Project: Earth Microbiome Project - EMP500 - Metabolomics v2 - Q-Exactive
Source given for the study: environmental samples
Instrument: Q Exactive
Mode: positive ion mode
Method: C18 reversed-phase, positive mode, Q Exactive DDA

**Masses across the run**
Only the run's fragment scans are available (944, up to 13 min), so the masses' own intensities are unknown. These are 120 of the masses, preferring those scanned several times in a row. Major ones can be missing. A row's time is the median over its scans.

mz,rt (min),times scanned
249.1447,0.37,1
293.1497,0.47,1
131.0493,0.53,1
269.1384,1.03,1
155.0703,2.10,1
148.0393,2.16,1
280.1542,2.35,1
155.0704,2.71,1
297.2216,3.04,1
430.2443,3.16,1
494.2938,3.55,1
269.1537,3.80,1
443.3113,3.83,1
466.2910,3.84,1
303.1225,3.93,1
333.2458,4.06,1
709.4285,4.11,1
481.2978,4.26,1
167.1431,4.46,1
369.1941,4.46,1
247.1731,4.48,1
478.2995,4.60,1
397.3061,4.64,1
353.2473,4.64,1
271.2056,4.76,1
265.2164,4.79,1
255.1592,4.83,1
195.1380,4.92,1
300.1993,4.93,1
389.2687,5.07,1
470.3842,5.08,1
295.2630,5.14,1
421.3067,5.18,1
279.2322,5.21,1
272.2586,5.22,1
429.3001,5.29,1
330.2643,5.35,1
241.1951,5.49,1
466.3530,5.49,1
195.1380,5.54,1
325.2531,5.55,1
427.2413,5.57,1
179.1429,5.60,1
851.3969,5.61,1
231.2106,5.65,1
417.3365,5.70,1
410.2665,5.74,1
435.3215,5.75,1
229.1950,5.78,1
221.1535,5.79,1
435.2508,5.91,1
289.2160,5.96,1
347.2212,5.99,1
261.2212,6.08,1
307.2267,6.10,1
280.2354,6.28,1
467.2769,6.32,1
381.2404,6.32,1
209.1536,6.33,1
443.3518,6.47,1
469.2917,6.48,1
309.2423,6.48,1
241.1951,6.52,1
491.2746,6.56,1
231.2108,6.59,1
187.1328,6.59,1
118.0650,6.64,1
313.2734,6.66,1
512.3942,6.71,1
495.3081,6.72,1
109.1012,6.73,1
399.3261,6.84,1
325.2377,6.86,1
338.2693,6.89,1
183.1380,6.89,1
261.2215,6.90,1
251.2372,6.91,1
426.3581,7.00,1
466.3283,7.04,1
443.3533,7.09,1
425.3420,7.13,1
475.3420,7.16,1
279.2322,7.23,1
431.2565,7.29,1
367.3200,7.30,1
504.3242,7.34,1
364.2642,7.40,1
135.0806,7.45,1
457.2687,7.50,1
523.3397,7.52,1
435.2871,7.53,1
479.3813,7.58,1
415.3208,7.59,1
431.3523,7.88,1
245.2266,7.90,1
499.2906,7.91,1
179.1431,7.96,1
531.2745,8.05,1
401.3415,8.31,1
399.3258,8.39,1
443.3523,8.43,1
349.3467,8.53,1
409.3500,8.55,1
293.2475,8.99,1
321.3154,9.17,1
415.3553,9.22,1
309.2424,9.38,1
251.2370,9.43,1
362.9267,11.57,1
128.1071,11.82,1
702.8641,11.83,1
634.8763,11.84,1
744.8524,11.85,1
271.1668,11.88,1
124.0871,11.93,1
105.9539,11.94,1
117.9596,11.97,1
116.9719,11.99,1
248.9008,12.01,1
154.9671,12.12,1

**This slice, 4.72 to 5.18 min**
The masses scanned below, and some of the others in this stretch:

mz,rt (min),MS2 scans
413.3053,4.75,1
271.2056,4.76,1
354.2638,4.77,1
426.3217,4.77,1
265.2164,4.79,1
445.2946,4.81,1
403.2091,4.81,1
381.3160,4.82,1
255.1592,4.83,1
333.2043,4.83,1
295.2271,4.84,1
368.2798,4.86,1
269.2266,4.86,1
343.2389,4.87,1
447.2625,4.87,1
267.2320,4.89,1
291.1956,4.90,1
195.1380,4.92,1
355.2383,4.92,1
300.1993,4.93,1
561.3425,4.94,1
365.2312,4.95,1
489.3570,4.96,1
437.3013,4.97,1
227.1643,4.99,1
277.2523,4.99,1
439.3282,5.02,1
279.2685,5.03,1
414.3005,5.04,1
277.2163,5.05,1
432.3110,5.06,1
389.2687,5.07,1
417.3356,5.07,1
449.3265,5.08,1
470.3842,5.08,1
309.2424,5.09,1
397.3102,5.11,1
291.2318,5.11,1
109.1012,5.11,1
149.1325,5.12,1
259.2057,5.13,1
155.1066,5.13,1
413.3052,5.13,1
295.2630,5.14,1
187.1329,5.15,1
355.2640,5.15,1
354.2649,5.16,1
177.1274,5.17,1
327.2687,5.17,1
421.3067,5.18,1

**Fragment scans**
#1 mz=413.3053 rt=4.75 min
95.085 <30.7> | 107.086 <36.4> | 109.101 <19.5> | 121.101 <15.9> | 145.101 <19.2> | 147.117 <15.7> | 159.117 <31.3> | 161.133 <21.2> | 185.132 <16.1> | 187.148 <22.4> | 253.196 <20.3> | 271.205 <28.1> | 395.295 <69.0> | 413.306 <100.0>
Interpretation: Level 3: related to the [M+H-2H2O]+ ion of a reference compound, CC(CCCC(CO)C(=O)O)C1CCC2C3C(O)CC4CC(O)CCC4(C)C3CC(O)C12C, with -H2O (-18.0106 Da). Ion formula C27H41O3+. The link is tentative.
Peak assignments: 95.085 C7H11+; 107.086 C8H11+; 109.101 C8H13+; 145.101 C11H13+; 147.117 C11H15+; 159.117 C12H15+; 161.133 C12H17+; 185.132 C14H17+; 187.148 C14H19+; 253.196 C19H25+; 395.295 C27H39O2+ (loss of H2O); 413.306 precursor

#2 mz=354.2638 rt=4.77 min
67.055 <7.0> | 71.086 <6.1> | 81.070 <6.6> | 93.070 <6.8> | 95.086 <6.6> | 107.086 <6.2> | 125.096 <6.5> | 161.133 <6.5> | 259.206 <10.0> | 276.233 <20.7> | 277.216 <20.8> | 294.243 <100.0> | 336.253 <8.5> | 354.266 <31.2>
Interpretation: Composition C20H36NO4+; not identified further. Estimated probability 1.00.
Peak assignments: 67.055 C5H7+; 71.086 C5H11+; 81.070 C6H9+; 93.070 C7H9+; 95.086 C7H11+; 107.086 C8H11+; 125.096 C8H13O+; 161.133 C12H17+; 259.206 C18H27O+; 276.233 C18H30NO+ (loss of C2H6O3); 277.216 C18H29O2+ (loss of C2H7NO2); 294.243 C18H32NO2+ (loss of C2H4O2); 336.253 C20H34NO3+ (loss of H2O); 354.266 precursor

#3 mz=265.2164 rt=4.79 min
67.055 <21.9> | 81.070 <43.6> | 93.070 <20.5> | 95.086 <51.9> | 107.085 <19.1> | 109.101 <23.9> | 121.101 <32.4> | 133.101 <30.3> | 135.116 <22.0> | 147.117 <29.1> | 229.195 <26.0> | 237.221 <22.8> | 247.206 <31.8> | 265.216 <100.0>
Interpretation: Composition C17H29O2+; not identified further. Estimated probability 0.99.
Peak assignments: 67.055 C5H7+; 81.070 C6H9+; 93.070 C7H9+; 95.086 C7H11+; 107.085 C8H11+; 109.101 C8H13+; 133.101 C10H13+; 135.116 C10H15+; 147.117 C11H15+; 229.195 C17H25+ (loss of 2 H2O); 237.221 C16H29O+ (loss of CO); 247.206 C17H27O+ (loss of H2O); 265.216 precursor

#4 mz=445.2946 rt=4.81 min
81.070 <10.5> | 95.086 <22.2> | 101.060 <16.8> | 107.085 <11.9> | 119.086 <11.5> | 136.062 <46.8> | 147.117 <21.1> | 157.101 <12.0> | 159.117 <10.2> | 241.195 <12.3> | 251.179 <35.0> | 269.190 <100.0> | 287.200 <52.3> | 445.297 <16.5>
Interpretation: Composition C27H41O5+; not identified further. Estimated probability 0.99.
Peak assignments: 81.070 C6H9+; 95.086 C7H11+; 101.060 C5H9O2+; 107.085 C8H11+; 119.086 C9H11+; 147.117 C11H15+; 157.101 C12H13+; 159.117 C12H15+; 241.195 C18H25+; 251.179 C19H23+; 269.190 C19H25O+; 287.200 C19H27O2+; 445.297 precursor
Ranked candidates for C27H40O5 [M+H]+: 0.29 CC1COC2(OC3CC4C5CC(=O)C6CC(O)CCC6(C)C5CCC4(C)C3C2C)C(=O)C1; 0.71 other

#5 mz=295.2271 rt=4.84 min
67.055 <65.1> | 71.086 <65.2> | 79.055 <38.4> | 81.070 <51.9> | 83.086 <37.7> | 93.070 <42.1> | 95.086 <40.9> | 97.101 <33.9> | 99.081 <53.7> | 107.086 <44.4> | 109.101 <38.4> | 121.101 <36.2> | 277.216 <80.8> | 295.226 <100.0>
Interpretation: Composition C18H31O3+; not identified further. Estimated probability 1.00.
Peak assignments: 67.055 C5H7+; 71.086 C5H11+; 79.055 C6H7+; 81.070 C6H9+; 83.086 C6H11+; 93.070 C7H9+; 95.086 C7H11+; 97.101 C7H13+; 99.081 C6H11O+; 107.086 C8H11+; 109.101 C8H13+; 277.216 C18H29O2+ (loss of H2O); 295.226 precursor

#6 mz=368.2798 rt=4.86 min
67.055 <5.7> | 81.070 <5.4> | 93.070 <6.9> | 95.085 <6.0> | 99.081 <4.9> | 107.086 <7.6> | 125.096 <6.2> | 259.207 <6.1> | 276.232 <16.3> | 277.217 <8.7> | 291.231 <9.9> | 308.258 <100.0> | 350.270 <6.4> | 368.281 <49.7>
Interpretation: Composition C21H38NO4+; not identified further. Estimated probability 1.00.
Peak assignments: 67.055 C5H7+; 81.070 C6H9+; 93.070 C7H9+; 95.085 C7H11+; 99.081 C6H11O+; 107.086 C8H11+; 125.096 C8H13O+; 276.232 C18H30NO+ (loss of C3H8O3); 277.217 C18H29O2+ (loss of C3H9NO2); 291.231 C19H31O2+ (loss of C2H7NO2); 308.258 C19H34NO2+ (loss of C2H4O2); 350.270 C21H36NO3+ (loss of H2O); 368.281 precursor

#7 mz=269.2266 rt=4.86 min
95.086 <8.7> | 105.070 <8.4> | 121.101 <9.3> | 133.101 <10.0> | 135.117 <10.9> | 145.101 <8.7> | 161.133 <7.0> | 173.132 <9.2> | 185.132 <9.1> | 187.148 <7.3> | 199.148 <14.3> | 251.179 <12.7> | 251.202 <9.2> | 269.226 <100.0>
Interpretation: Composition C20H29+; not identified further. Estimated probability 0.98.
Peak assignments: 95.086 C7H11+; 105.070 C8H9+; 133.101 C10H13+; 135.117 C10H15+; 145.101 C11H13+; 161.133 C12H17+; 173.132 C13H17+ (loss of C7H12); 185.132 C14H17+ (loss of C6H12); 187.148 C14H19+ (loss of C6H10); 199.148 C15H19+ (loss of C5H10); 269.226 precursor

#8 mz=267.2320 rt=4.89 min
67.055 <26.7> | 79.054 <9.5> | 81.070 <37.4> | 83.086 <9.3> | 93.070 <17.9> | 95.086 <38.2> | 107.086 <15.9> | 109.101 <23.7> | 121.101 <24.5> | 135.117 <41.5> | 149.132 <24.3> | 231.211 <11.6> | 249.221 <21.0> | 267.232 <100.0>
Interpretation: Composition C17H31O2+; not identified further. Estimated probability 1.00.
Peak assignments: 67.055 C5H7+; 79.054 C6H7+; 81.070 C6H9+; 83.086 C6H11+; 93.070 C7H9+; 95.086 C7H11+; 107.086 C8H11+; 109.101 C8H13+; 135.117 C10H15+; 149.132 C11H17+; 231.211 C17H27+ (loss of 2 H2O); 249.221 C17H29O+ (loss of H2O); 267.232 precursor

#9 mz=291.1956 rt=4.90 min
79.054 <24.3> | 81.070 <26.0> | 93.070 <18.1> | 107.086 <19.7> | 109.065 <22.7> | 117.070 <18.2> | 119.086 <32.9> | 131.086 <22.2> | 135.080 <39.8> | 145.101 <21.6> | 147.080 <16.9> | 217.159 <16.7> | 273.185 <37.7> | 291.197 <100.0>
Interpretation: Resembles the [M+H-2H2O]+ spectrum of FA 18:2;O3 (m/z 293.2111); the precursor differs by -H2. Ion formula C18H27O3+. The formula is firmer than the structure.
Peak assignments: 79.054 C6H7+; 81.070 C6H9+; 93.070 C7H9+; 107.086 C8H11+; 109.065 C7H9O+; 117.070 C9H9+; 119.086 C9H11+; 131.086 C10H11+; 135.080 C9H11O+; 145.101 C11H13+; 147.080 C10H11O+; 273.185 C18H25O2+ (loss of H2O); 291.197 precursor

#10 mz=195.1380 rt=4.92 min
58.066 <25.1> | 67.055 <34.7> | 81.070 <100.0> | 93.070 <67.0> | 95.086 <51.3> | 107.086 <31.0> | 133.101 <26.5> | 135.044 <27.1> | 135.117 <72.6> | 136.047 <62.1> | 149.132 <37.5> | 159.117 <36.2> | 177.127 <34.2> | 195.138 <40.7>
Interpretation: Composition C12H19O2+; not identified further. Estimated probability 1.00.
Peak assignments: 67.055 C5H7+; 81.070 C6H9+; 93.070 C7H9+; 95.086 C7H11+; 107.086 C8H11+ (loss of C4H8O2); 133.101 C10H13+ (loss of C2H6O2); 135.117 C10H15+ (loss of C2H4O2); 149.132 C11H17+ (loss of CH2O2); 159.117 C12H15+ (loss of 2 H2O); 177.127 C12H17O+ (loss of H2O); 195.138 precursor

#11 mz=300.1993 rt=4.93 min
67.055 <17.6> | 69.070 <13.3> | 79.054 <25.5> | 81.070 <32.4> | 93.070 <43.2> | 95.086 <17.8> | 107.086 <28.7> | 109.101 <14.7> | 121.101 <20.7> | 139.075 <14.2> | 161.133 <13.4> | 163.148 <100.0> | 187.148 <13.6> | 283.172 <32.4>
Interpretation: Composition C16H30NO2S+; not identified further. Estimated probability 0.93.
Peak assignments: 67.055 C5H7+; 69.070 C5H9+; 79.054 C6H7+; 81.070 C6H9+; 93.070 C7H9+; 95.086 C7H11+; 107.086 C8H11+; 109.101 C8H13+; 139.075 C8H11O2+; 161.133 C12H17+; 163.148 C12H19+; 187.148 C14H19+; 283.172 C16H27O2S+ (loss of NH3)

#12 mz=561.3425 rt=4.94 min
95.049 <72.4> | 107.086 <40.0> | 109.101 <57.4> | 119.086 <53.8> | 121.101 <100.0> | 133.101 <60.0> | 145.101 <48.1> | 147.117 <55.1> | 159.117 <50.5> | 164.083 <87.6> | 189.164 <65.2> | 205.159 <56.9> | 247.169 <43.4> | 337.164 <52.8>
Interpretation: Composition C32H49O8+; not identified further. Estimated probability 1.00.
Peak assignments: 95.049 C6H7O+; 107.086 C8H11+; 109.101 C8H13+; 119.086 C9H11+; 133.101 C10H13+; 145.101 C11H13+; 147.117 C11H15+; 159.117 C12H15+; 164.083 C10H12O2+•; 189.164 C14H21+; 205.159 C14H21O+; 247.169 C16H23O2+; 337.164 C18H25O6+
Ranked candidates: 0.08 Cochlioquinol iii, CCC(C)C(O)C(C)C1=C(CC(C)=O)C(=O)C2=C(OC3(C)CCC4OC(C(C)(C)O)CCC4(C)C3C2O)C1(O)OC as [M+H-H2O]+; 0.03 CC(=O)OC1CC2C3(C)CCC(OC(=O)CC(=O)O)C(C)(C)C3CCC2(C)C2(C)CCC(C3(C)CCC(=O)O3)C12 as [M+H]+; 0.89 other

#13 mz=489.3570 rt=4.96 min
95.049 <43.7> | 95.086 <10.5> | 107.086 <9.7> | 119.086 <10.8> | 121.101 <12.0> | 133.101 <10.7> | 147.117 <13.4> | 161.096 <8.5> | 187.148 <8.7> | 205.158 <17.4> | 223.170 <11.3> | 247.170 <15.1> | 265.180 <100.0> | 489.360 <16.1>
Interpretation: Composition C30H49O5+; not identified further. Estimated probability 0.99.
Peak assignments: 95.049 C6H7O+; 95.086 C7H11+; 107.086 C8H11+; 119.086 C9H11+; 133.101 C10H13+; 147.117 C11H15+; 161.096 C11H13O+; 187.148 C14H19+; 205.158 C14H21O+; 223.170 C14H23O2+; 247.170 C16H23O2+; 265.180 C16H25O3+; 489.360 precursor

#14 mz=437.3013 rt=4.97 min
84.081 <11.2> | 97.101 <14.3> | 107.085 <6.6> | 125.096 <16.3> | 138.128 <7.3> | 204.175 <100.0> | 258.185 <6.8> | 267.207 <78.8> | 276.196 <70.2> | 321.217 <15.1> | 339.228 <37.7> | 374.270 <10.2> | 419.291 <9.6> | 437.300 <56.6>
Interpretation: Best ion formula, uncertain: C24H41N2O5+. Estimated probability 0.64.
Peak assignments: 84.081 C5H10N+; 97.101 C7H13+; 107.085 C8H11+; 125.096 C8H13O+; 138.128 C9H16N+; 204.175 C14H22N+; 258.185 C17H24NO+; 267.207 C15H27N2O2+; 276.196 C17H26NO2+; 321.217 C18H29N2O3+; 339.228 C18H31N2O4+ (loss of C6H10O); 374.270 C23H36NO3+ (loss of CH5NO2); 419.291 C24H39N2O4+ (loss of H2O); 437.300 precursor

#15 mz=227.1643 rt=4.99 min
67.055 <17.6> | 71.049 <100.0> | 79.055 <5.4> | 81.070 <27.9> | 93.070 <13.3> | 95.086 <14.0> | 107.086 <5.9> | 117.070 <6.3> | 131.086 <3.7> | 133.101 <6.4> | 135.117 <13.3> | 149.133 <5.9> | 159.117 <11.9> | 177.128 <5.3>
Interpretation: Composition C13H23O3+; not identified further. Estimated probability 1.00. Likely class: Fatty Acyls.
Peak assignments: 67.055 C5H7+; 71.049 C4H7O+; 79.055 C6H7+; 81.070 C6H9+; 93.070 C7H9+; 95.086 C7H11+; 107.086 C8H11+; 117.070 C9H9+; 133.101 C10H13+; 135.117 C10H15+ (loss of C3H8O3); 149.133 C11H17+ (loss of C2H6O3); 159.117 C12H15+; 177.128 C12H17O+

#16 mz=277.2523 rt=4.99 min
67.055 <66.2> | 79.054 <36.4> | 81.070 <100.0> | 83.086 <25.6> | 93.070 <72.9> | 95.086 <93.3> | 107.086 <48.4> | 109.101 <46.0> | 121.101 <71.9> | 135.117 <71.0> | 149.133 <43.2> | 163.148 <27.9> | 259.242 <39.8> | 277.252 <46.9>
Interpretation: Composition C19H33O+; not identified further. Estimated probability 1.00.
Peak assignments: 67.055 C5H7+; 79.054 C6H7+; 81.070 C6H9+; 83.086 C6H11+; 93.070 C7H9+; 95.086 C7H11+; 107.086 C8H11+; 109.101 C8H13+; 135.117 C10H15+; 149.133 C11H17+; 163.148 C12H19+; 259.242 C19H31+ (loss of H2O); 277.252 precursor

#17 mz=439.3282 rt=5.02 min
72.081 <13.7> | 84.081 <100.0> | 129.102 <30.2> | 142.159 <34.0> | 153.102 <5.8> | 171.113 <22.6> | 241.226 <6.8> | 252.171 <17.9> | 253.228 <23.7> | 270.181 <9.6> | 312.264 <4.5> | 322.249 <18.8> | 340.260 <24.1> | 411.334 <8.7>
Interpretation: C23H43N4O4+; most likely C23H42N4O4 as [M+H]+. No structure assigned. Estimated probability 0.81. Likely class: Carboxylic acids and derivatives.
Peak assignments: 72.081 C4H10N+; 84.081 C5H10N+; 129.102 C6H13N2O+; 142.159 C9H20N+; 153.102 C8H13N2O+; 171.113 C8H15N2O2+; 252.171 C13H22N3O2+; 253.228 C15H29N2O+; 270.181 C13H24N3O3+; 312.264 C17H34N3O2+; 322.249 C18H32N3O2+; 340.260 C18H34N3O3+ (loss of C5H9NO); 411.334 C22H43N4O3+ (loss of CO)

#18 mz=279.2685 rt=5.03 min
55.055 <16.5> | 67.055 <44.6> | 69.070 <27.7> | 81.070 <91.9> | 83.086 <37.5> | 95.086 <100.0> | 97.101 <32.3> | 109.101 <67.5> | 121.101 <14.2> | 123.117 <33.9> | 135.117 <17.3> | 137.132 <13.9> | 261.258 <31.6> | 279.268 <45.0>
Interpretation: Composition C19H35O+; not identified further. Estimated probability 1.00.
Peak assignments: 55.055 C4H7+; 67.055 C5H7+; 69.070 C5H9+; 81.070 C6H9+; 83.086 C6H11+; 95.086 C7H11+; 97.101 C7H13+; 109.101 C8H13+; 123.117 C9H15+; 135.117 C10H15+; 137.132 C10H17+; 261.258 C19H33+ (loss of H2O); 279.268 precursor

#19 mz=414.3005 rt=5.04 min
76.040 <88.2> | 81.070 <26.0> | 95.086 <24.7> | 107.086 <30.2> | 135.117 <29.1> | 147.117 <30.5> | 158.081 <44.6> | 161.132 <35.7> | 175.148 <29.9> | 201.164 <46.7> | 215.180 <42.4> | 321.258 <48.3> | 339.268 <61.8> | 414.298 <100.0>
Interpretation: Composition C26H40NO3+; not identified further. Estimated probability 1.00. Likely class: Steroids and steroid derivatives.
Peak assignments: 76.040 C2H6NO2+; 81.070 C6H9+; 95.086 C7H11+; 107.086 C8H11+; 135.117 C10H15+; 147.117 C11H15+; 158.081 C7H12NO3+; 161.132 C12H17+; 175.148 C13H19+; 201.164 C15H21+; 215.180 C16H23+; 321.258 C24H33+ (loss of C2H7NO3); 339.268 C24H35O+ (loss of C2H5NO2); 414.298 precursor

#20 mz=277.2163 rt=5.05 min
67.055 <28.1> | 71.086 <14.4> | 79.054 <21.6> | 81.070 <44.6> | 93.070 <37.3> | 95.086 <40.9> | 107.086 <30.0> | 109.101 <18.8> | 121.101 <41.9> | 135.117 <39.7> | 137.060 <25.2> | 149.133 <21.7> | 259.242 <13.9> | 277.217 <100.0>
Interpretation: Composition C18H29O2+; not identified further. Estimated probability 1.00. Likely class: Fatty Acyls.
Peak assignments: 67.055 C5H7+; 71.086 C5H11+; 79.054 C6H7+; 81.070 C6H9+; 93.070 C7H9+; 95.086 C7H11+; 107.086 C8H11+; 109.101 C8H13+; 135.117 C10H15+; 137.060 C8H9O2+; 149.133 C11H17+; 277.217 precursor

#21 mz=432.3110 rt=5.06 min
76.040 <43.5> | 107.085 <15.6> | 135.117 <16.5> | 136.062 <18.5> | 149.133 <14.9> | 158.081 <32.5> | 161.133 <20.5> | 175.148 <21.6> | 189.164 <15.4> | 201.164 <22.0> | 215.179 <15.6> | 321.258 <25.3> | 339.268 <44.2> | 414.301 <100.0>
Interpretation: Putatively Glycoursodeoxycholic acid (C26H43NO5, [M+H-H2O]+): CC(CCC(=O)NCC(=O)O)C1CCC2C3C(O)CC4CC(O)CCC4(C)C3CCC12C. Belongs to Steroids and steroid derivatives.
Peak assignments: 76.040 C2H6NO2+; 107.085 C8H11+; 135.117 C10H15+; 149.133 C11H17+; 158.081 C7H12NO3+ (piece *C(C)CCC(=O)NCC(=O)O); 161.133 C12H17+; 175.148 C13H19+; 189.164 C14H21+; 201.164 C15H21+; 215.179 C16H23+; 321.258 C24H33+; 339.268 C24H35O+ (loss of C2H7NO3); 414.301 C26H40NO3+ (loss of H2O)

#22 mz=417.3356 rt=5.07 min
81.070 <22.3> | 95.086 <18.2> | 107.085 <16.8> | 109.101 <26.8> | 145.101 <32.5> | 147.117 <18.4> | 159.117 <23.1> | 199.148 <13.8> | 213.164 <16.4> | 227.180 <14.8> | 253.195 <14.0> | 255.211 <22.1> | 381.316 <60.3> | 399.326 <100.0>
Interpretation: Composition C27H45O3+; not identified further. Estimated probability 1.00. Likely class: Steroids and steroid derivatives.
Peak assignments: 81.070 C6H9+; 95.086 C7H11+; 107.085 C8H11+; 109.101 C8H13+; 145.101 C11H13+; 147.117 C11H15+; 159.117 C12H15+; 199.148 C15H19+; 213.164 C16H21+; 227.180 C17H23+; 255.211 C19H27+; 381.316 C27H41O+ (loss of 2 H2O); 399.326 C27H43O2+ (loss of H2O)

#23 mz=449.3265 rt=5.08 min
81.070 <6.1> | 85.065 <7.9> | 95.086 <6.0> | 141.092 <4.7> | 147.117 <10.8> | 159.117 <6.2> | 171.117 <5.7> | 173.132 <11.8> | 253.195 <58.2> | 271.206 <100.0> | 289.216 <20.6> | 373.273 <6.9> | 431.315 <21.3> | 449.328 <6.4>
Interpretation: Composition C27H45O5+; not identified further. Estimated probability 1.00. Likely class: Steroids and steroid derivatives.
Peak assignments: 81.070 C6H9+; 85.065 C5H9O+; 95.086 C7H11+; 141.092 C8H13O2+; 147.117 C11H15+; 159.117 C12H15+; 171.117 C13H15+; 173.132 C13H17+; 271.206 C19H27O+; 289.216 C19H29O2+; 373.273 C24H37O3+ (loss of C3H8O2); 431.315 C27H43O4+ (loss of H2O); 449.328 precursor

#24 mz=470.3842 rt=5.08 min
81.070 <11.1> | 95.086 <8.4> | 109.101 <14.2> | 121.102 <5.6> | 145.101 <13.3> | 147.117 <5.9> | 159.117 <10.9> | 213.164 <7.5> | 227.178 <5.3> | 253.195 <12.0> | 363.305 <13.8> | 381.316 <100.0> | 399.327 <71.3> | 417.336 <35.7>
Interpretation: Level 3: related to the [M+NH4]+ ion of trihydroxycholestanoic acid, CC(CCCC(C)C1CCC2C3C(O)CC4CC(O)CCC4(C)C3CC(O)C12C)C(=O)O, with +H2 (+2.0157 Da). So [M+NH4]+ of C27H48O5. The link is tentative.
Peak assignments: 81.070 C6H9+; 95.086 C7H11+; 109.101 C8H13+; 145.101 C11H13+; 147.117 C11H15+; 159.117 C12H15+; 213.164 C16H21+; 253.195 C19H25+; 381.316 C27H41O+; 399.327 C27H43O2+; 417.336 C27H45O3+ (loss of 2 H2O + NH3)

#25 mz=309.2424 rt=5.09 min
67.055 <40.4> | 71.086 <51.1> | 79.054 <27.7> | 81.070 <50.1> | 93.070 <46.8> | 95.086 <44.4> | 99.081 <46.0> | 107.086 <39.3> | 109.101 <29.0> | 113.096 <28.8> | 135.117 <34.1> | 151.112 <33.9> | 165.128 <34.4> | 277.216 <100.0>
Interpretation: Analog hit: FA 18:3;O | [M+H]+ | delta +14.0157 | +CH2. Formula C19H32O3, [M+H]+. Likely change: one more CH2 (methylated form or homolog). The formula is firmer than the structure.
Peak assignments: 67.055 C5H7+; 71.086 C5H11+; 79.054 C6H7+; 81.070 C6H9+; 93.070 C7H9+; 95.086 C7H11+; 99.081 C6H11O+; 107.086 C8H11+; 109.101 C8H13+; 113.096 C7H13O+; 135.117 C10H15+; 151.112 C10H15O+; 165.128 C11H17O+; 277.216 C18H29O2+ (loss of CH4O)

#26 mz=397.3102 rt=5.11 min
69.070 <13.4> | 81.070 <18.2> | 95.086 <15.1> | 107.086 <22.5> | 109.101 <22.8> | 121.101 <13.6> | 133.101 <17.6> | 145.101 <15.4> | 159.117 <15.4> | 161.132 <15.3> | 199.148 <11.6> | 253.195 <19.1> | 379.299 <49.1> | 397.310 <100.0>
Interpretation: Composition C27H41O2+; not identified further. Estimated probability 1.00. Likely class: Steroids and steroid derivatives.
Peak assignments: 69.070 C5H9+; 81.070 C6H9+; 95.086 C7H11+; 107.086 C8H11+; 109.101 C8H13+; 133.101 C10H13+; 145.101 C11H13+; 159.117 C12H15+; 161.132 C12H17+; 199.148 C15H19+; 253.195 C19H25+; 379.299 C27H39O+ (loss of H2O); 397.310 precursor

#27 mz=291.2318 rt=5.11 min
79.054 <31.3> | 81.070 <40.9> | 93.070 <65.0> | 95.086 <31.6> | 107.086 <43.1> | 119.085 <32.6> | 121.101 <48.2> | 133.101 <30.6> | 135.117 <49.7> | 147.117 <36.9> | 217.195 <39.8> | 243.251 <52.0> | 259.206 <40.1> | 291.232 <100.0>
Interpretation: Composition C19H31O2+; not identified further. Estimated probability 1.00.
Peak assignments: 79.054 C6H7+; 81.070 C6H9+; 93.070 C7H9+; 95.086 C7H11+; 107.086 C8H11+; 119.085 C9H11+; 133.101 C10H13+; 135.117 C10H15+; 147.117 C11H15+; 217.195 C16H25+ (loss of C3H6O2); 259.206 C18H27O+ (loss of CH4O); 291.232 precursor

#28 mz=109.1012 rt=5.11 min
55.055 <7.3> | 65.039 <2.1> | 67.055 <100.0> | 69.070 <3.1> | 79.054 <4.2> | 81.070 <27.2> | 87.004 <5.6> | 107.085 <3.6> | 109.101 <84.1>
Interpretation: Composition C8H13+; not identified further. Estimated probability 1.00.
Peak assignments: 55.055 C4H7+ (loss of C4H6); 67.055 C5H7+ (loss of C3H6); 79.054 C6H7+ (loss of C2H6); 81.070 C6H9+ (loss of C2H4); 109.101 precursor

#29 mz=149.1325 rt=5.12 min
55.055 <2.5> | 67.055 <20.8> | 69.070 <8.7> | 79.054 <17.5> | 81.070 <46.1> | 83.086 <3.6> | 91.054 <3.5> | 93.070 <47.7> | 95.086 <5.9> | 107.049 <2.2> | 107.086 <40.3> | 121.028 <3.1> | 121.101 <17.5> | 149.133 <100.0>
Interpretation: Composition C11H17+; not identified further. Estimated probability 1.00.
Peak assignments: 55.055 C4H7+ (loss of C7H10); 67.055 C5H7+ (loss of C6H10); 69.070 C5H9+ (loss of C6H8); 79.054 C6H7+ (loss of C5H10); 81.070 C6H9+ (loss of C5H8); 83.086 C6H11+ (loss of C5H6); 91.054 C7H7+ (loss of C4H10); 93.070 C7H9+ (loss of C4H8); 95.086 C7H11+ (loss of C4H6); 107.086 C8H11+ (loss of C3H6); 149.133 precursor

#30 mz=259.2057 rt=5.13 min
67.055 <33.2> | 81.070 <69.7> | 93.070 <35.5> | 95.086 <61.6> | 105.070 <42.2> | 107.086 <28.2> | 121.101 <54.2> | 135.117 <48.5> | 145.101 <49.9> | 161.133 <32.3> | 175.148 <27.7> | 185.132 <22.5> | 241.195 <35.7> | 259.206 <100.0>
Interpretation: Composition C18H27O+; not identified further. Estimated probability 1.00.
Peak assignments: 67.055 C5H7+; 81.070 C6H9+; 93.070 C7H9+; 95.086 C7H11+; 105.070 C8H9+; 107.086 C8H11+; 135.117 C10H15+; 145.101 C11H13+; 161.133 C12H17+ (loss of C6H10O); 175.148 C13H19+ (loss of C5H8O); 185.132 C14H17+ (loss of C4H10O); 241.195 C18H25+ (loss of H2O); 259.206 precursor

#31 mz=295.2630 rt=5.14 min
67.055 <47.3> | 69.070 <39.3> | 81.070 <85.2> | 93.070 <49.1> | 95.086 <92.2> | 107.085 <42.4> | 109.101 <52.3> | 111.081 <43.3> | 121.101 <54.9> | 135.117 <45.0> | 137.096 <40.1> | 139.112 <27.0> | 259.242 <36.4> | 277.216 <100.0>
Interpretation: Composition C19H35O2+; not identified further. Estimated probability 1.00. Likely class: Fatty Acyls.
Peak assignments: 67.055 C5H7+; 69.070 C5H9+; 81.070 C6H9+; 93.070 C7H9+; 95.086 C7H11+; 107.085 C8H11+; 109.101 C8H13+; 111.081 C7H11O+; 135.117 C10H15+; 137.096 C9H13O+; 139.112 C9H15O+; 259.242 C19H31+ (loss of 2 H2O)

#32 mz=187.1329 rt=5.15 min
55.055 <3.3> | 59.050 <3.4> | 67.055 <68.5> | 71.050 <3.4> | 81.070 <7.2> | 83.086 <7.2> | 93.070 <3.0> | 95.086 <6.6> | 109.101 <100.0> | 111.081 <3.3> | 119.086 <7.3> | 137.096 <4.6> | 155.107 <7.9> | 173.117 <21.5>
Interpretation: Composition C10H19O3+; not identified further. Estimated probability 1.00.
Peak assignments: 67.055 C5H7+; 81.070 C6H9+; 83.086 C6H11+; 95.086 C7H11+ (loss of C3H8O3); 109.101 C8H13+ (loss of C2H6O3); 119.086 C9H11+; 137.096 C9H13O+; 155.107 C9H15O2+ (loss of CH4O); 173.117 C9H17O3+ (loss of CH2)

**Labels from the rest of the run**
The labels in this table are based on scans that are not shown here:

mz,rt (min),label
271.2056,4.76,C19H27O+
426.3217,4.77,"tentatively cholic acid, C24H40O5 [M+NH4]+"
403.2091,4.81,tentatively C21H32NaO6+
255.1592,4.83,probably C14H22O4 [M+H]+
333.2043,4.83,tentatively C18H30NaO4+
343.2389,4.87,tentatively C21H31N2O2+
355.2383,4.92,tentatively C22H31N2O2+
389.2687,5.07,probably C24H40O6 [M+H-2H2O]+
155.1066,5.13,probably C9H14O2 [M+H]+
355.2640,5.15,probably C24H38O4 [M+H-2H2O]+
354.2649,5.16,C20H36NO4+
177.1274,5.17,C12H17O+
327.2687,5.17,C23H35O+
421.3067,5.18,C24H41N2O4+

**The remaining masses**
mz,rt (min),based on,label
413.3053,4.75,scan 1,C27H41O3+
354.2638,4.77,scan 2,C20H36NO4+
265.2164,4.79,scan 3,C17H29O2+
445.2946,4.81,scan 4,C27H41O5+
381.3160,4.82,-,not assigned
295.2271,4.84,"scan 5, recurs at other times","C18H31O3+ (perhaps background, or a peak's tail)"
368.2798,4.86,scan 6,C21H38NO4+
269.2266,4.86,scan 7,C20H29+
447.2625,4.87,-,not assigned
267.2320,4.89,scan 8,C17H31O2+
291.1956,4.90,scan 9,C18H27O3+
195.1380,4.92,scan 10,C12H19O2+
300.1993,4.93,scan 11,C16H30NO2S+
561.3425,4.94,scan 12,C32H49O8+
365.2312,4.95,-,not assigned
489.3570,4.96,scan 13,C30H49O5+
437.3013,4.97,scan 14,tentatively C24H41N2O5+
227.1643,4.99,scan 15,C13H23O3+
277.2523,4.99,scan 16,C19H33O+
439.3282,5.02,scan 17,probably C23H42N4O4 [M+H]+
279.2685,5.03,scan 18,C19H35O+
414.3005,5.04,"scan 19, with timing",probably [M+H-2H2O]+ of the molecule that gives 432.3110 (putatively Glycoursodeoxycholic acid)
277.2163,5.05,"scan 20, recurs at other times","C18H29O2+ (perhaps background, or a peak's tail)"
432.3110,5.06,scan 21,"putatively Glycoursodeoxycholic acid, C26H43NO5 [M+H-H2O]+"
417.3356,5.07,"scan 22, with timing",probably [M+H-2H2O]+ of the molecule that gives 470.3842 (C27H48O5)
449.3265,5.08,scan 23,C27H45O5+
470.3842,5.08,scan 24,probably C27H48O5 [M+NH4]+
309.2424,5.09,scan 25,probably C19H32O3 [M+H]+
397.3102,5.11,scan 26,C27H41O2+
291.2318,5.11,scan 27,C19H31O2+
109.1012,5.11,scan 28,C8H13+
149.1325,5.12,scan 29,C11H17+
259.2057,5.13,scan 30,C18H27O+
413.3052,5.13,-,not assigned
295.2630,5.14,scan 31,C19H35O2+
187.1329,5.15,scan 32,C10H19O3+

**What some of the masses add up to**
- At 5.06 min, 2 masses probably come from one molecule, putatively Glycoursodeoxycholic acid (C26H43NO5): 432.3110 [M+H-H2O]+ and 414.3005 [M+H-2H2O]+.
- At 5.08 min, 2 masses probably come from one molecule, C27H48O5: 470.3842 [M+NH4]+ and 417.3356 [M+H-2H2O]+.